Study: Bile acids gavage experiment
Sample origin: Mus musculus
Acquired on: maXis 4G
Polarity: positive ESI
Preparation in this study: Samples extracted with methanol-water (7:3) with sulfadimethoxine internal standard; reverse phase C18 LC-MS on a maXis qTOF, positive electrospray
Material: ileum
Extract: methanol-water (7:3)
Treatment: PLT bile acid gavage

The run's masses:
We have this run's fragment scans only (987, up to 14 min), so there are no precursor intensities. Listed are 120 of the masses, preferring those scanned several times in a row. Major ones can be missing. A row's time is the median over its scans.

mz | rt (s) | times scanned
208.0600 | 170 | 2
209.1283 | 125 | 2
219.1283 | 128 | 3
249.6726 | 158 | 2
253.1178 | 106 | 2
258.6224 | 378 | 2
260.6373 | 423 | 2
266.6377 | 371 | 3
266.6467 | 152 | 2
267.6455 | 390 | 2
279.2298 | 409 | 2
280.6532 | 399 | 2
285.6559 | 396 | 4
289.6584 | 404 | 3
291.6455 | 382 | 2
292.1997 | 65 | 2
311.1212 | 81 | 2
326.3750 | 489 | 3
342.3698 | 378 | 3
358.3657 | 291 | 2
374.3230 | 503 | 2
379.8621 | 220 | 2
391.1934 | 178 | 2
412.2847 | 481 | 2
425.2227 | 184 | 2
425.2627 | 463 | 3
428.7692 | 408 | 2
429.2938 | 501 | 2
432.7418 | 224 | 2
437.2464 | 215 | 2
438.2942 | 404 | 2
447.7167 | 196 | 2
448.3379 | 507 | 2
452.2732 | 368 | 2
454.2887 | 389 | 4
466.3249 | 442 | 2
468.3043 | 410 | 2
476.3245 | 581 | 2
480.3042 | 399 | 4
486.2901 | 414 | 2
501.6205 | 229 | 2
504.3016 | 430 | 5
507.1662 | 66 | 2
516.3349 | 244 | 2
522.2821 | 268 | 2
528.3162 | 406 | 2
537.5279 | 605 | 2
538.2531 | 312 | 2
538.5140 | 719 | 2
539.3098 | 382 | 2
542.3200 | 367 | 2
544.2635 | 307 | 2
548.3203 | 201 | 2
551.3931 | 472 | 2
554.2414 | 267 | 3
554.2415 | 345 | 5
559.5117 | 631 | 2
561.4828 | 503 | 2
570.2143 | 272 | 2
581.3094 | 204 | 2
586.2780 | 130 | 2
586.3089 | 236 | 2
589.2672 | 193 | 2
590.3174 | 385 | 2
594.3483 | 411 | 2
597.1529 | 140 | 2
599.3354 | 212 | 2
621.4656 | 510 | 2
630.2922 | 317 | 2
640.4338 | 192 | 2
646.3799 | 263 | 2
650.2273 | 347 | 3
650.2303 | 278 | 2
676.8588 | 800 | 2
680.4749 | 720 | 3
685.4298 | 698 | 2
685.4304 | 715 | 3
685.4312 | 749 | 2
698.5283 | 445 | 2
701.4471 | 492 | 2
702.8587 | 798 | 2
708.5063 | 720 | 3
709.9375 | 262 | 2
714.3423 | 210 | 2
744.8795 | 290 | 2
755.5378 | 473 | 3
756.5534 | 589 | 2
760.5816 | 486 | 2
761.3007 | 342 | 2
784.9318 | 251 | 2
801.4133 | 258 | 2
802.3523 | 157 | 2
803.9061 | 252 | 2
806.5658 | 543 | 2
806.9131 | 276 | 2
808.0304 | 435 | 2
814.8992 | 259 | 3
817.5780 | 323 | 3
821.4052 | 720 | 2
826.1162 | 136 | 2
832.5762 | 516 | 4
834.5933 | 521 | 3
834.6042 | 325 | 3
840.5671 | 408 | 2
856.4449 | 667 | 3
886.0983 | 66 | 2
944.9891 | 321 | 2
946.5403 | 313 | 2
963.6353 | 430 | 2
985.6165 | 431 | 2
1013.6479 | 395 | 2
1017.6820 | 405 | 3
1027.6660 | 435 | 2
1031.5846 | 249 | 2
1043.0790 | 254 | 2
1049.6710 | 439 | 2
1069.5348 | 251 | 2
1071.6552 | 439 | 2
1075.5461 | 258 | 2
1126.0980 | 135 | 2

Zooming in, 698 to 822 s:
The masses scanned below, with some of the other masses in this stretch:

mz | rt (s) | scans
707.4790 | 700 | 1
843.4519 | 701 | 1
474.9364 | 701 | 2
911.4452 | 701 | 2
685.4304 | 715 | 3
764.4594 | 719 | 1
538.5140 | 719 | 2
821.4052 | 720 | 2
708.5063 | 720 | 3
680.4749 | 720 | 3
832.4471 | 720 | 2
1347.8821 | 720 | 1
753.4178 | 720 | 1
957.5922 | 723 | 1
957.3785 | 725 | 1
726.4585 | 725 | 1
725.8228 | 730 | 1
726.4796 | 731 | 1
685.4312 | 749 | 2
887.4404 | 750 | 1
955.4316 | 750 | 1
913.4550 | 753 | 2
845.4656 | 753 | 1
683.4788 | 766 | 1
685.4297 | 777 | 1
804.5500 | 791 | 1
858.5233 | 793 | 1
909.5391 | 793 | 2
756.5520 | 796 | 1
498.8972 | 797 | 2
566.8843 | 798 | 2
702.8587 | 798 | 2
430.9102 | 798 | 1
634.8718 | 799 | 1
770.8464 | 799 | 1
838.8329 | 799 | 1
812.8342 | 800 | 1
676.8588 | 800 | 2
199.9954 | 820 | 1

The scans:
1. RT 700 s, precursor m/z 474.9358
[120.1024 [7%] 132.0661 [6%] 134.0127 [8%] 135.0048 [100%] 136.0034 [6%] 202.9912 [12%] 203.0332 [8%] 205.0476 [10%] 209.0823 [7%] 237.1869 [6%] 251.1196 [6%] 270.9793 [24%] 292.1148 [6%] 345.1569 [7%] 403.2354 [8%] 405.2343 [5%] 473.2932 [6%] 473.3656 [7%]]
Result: Small ions: 132.0661 C5H10NO3+, 120.1024 C5H14NO2+.

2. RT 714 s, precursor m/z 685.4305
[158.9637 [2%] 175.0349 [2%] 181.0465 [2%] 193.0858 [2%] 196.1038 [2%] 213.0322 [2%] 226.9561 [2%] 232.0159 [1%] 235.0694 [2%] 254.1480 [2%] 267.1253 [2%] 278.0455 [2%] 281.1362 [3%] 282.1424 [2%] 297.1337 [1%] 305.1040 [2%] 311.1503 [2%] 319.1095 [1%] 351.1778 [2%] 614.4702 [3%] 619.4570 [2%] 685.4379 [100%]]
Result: The ion is C42H63NaO4P+. Another ion of the same compound would help confirm this.

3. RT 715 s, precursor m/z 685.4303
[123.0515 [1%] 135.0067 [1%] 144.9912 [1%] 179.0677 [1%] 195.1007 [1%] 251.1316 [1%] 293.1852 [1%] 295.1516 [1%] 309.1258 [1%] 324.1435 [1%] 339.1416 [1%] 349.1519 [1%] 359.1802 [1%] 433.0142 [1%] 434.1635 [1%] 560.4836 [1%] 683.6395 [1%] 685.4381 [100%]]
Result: Ion formula probably C42H63NaO4P+. Another ion of the same compound would help confirm this.

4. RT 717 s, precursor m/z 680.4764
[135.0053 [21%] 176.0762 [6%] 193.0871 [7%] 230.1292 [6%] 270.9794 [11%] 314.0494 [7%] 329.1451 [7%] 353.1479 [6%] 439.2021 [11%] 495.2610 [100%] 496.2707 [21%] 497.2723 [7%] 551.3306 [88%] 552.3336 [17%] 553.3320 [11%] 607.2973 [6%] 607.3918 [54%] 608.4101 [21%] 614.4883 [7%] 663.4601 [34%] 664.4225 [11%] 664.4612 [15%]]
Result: Ion formula probably C42H67NO4P+. A better scan would help confirm this.

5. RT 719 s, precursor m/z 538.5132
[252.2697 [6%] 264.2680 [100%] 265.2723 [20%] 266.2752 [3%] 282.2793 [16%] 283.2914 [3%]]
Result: The ion is C34H68NO3+. A better scan would help confirm this.

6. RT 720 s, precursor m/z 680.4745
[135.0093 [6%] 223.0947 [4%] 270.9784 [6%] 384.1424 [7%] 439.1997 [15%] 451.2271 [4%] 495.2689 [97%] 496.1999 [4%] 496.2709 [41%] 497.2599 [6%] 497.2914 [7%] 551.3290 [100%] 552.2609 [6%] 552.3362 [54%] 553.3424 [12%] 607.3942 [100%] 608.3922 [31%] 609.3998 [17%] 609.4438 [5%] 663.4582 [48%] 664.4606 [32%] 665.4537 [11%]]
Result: [M+NH4]+ of C42H63O4P, probably Tris(2,4-di-tert-butylphenyl)phosphate, CC(C)(C)c1ccc(OP(=O)(Oc2ccc(C(C)(C)C)cc2C(C)(C)C)Oc2ccc(C(C)(C)C)cc2C(C)(C)C)c(C(C)(C)C)c1.

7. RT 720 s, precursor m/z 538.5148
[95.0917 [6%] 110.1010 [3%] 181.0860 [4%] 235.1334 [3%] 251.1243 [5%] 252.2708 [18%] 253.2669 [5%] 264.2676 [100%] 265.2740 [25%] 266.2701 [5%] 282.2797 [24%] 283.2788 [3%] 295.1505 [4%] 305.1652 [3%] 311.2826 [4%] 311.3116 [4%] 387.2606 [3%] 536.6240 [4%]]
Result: The ion is C34H68NO3+. A better scan would help confirm this.

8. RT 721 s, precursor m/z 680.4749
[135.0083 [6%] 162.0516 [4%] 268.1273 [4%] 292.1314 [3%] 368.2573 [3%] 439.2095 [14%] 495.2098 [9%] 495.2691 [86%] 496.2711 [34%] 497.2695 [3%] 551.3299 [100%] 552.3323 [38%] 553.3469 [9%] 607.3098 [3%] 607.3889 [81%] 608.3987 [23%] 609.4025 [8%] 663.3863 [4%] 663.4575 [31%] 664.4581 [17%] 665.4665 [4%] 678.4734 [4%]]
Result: [M+NH4]+ of C42H63O4P, probably Tris(2,4-di-tert-butylphenyl)phosphate, CC(C)(C)c1ccc(OP(=O)(Oc2ccc(C(C)(C)C)cc2C(C)(C)C)Oc2ccc(C(C)(C)C)cc2C(C)(C)C)c(C(C)(C)C)c1. Likely class: Organic phosphoric acids and derivatives.
Annotated peaks:
  495.2691: C30H40O4P+ (loss of C12H27N)
  551.3299: C34H48O4P+ (loss of C8H19N)
  553.3469: C34H50O4P+ (loss of C8H17N)
  663.4575: C42H64O4P+ (loss of NH3)
Possible structures for C42H63O4P [M+NH4]+ (probability):
  Tris(2,4-di-tert-butylphenyl)phosphate, CC(C)(C)c1ccc(OP(=O)(Oc2ccc(C(C)(C)C)cc2C(C)(C)C)Oc2ccc(C(C)(C)C)cc2C(C)(C)C)c(C(C)(C)C)c1: 0.79
  not listed: 0.21

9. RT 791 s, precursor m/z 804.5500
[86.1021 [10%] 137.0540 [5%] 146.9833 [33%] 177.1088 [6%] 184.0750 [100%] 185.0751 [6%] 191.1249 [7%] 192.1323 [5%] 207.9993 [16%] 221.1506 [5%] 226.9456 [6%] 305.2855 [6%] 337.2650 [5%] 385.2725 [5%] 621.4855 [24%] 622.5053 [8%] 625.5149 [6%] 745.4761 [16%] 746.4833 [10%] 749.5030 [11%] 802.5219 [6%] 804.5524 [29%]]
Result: Ion C46H79NO8P+, likely [M+H]+ of C46H78NO8P; structure open. Likely class: Glycerophospholipids. A better scan would help confirm this.
Annotated peaks:
  184.0750: C5H15NO4P+
  305.2855: C21H37O+
  385.2725: C18H42O6P+
  749.5030: C42H72NO8P+•
  804.5524: precursor

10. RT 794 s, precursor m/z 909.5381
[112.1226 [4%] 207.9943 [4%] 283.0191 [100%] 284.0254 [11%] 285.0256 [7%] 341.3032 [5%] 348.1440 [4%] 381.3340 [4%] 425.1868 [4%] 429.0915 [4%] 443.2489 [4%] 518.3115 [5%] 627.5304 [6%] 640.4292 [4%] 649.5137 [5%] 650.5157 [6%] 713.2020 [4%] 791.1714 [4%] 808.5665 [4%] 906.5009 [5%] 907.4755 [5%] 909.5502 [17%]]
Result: Ion formula probably C47H83NaO13P+.

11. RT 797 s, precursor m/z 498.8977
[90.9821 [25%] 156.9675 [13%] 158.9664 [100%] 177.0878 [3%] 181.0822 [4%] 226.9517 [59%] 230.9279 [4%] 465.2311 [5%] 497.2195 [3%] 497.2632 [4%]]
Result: Reads as salt cluster ion.

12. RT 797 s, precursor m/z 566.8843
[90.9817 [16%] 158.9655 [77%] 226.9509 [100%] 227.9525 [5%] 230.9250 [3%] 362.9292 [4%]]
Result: Reads as salt cluster ion.

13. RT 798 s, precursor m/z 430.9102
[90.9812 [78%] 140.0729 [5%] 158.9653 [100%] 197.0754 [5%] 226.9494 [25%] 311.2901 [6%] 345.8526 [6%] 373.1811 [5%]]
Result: Reads as salt cluster ion.

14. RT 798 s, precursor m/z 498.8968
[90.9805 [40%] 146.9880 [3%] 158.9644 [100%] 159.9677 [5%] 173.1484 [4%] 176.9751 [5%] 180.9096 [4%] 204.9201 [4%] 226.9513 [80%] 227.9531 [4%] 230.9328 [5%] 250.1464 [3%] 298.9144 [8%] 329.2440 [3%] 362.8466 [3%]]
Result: Reads as salt cluster ion.

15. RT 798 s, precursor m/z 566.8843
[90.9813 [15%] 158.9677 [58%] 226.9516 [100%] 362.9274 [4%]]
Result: Reads as salt cluster ion.

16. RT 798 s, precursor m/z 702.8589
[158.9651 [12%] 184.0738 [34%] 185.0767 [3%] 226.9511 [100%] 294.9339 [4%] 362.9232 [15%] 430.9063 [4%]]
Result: Reads as salt cluster ion. A better scan would help confirm this.

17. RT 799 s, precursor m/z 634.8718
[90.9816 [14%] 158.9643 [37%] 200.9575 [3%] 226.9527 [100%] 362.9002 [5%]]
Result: Reads as salt cluster ion.

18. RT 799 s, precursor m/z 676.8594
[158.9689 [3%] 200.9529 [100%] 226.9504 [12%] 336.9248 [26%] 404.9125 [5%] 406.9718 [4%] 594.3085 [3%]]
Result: Reads as inorganic or metal-containing ion.

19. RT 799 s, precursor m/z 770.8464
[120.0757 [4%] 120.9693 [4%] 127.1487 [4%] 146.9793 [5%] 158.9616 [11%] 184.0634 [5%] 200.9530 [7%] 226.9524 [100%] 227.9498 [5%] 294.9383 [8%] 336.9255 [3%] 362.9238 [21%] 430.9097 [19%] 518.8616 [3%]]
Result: Reads as salt cluster ion. A better scan would help confirm this.

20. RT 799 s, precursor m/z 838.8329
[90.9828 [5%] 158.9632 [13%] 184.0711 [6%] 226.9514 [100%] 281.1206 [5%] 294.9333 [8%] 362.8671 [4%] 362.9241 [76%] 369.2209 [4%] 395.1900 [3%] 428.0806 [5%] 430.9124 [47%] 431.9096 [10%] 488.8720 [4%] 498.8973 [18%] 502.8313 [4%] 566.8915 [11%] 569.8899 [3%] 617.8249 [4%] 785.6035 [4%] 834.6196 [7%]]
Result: Reads as salt cluster ion.

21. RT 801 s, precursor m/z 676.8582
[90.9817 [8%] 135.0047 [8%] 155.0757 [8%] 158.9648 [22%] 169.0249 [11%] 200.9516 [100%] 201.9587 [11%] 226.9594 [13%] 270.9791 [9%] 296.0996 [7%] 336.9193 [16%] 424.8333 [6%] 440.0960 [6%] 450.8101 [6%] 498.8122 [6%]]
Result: Reads as inorganic or metal-containing ion. A better scan would help confirm this.

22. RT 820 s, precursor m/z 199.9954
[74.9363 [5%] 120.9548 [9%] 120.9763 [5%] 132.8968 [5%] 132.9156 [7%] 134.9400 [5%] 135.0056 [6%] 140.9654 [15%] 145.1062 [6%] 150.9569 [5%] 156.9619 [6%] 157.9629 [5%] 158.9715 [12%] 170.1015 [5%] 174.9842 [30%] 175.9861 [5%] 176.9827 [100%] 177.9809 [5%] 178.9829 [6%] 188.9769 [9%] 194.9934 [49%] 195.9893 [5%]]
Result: Reads as inorganic or metal-containing ion.

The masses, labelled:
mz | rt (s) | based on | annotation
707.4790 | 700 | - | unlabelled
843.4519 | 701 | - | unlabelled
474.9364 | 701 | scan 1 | unlabelled
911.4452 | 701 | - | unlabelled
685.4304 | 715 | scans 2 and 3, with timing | probably [M+Na]+ of the molecule that gives 680.4749 (likely Tris(2,4-di-tert-butylphenyl)phosphate), usually a lab contaminant
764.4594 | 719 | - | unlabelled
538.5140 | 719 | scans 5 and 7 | probably C34H68NO3+
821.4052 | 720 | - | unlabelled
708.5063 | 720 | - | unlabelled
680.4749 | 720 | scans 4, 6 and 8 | likely Tris(2,4-di-tert-butylphenyl)phosphate, C42H63O4P [M+NH4]+, usually a lab contaminant
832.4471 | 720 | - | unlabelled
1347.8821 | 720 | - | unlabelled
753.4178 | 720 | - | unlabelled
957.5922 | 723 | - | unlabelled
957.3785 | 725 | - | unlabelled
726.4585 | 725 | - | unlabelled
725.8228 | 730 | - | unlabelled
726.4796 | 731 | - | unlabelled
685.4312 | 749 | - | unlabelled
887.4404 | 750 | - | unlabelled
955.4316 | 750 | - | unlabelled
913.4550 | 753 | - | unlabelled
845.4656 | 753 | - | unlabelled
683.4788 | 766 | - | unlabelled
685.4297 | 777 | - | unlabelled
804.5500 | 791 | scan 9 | probably C46H78NO8P [M+H]+
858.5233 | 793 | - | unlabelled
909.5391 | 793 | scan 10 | tentatively C47H83NaO13P+
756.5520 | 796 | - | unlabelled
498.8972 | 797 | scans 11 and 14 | probably a salt cluster ion
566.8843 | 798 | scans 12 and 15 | probably a salt cluster ion
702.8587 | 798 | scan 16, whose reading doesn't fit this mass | unlabelled
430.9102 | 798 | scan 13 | probably a salt cluster ion
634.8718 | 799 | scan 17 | probably a salt cluster ion
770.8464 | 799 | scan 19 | probably a salt cluster ion
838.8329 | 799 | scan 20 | probably a salt cluster ion
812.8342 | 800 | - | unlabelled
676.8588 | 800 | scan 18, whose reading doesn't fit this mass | unlabelled
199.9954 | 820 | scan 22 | probably an inorganic or metal-containing ion

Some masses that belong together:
- At 720 s, 2 masses probably come from one molecule, likely Tris(2,4-di-tert-butylphenyl)phosphate (C42H63O4P), usually a lab contaminant: 680.4749 [M+NH4]+ and 685.4304 [M+Na]+.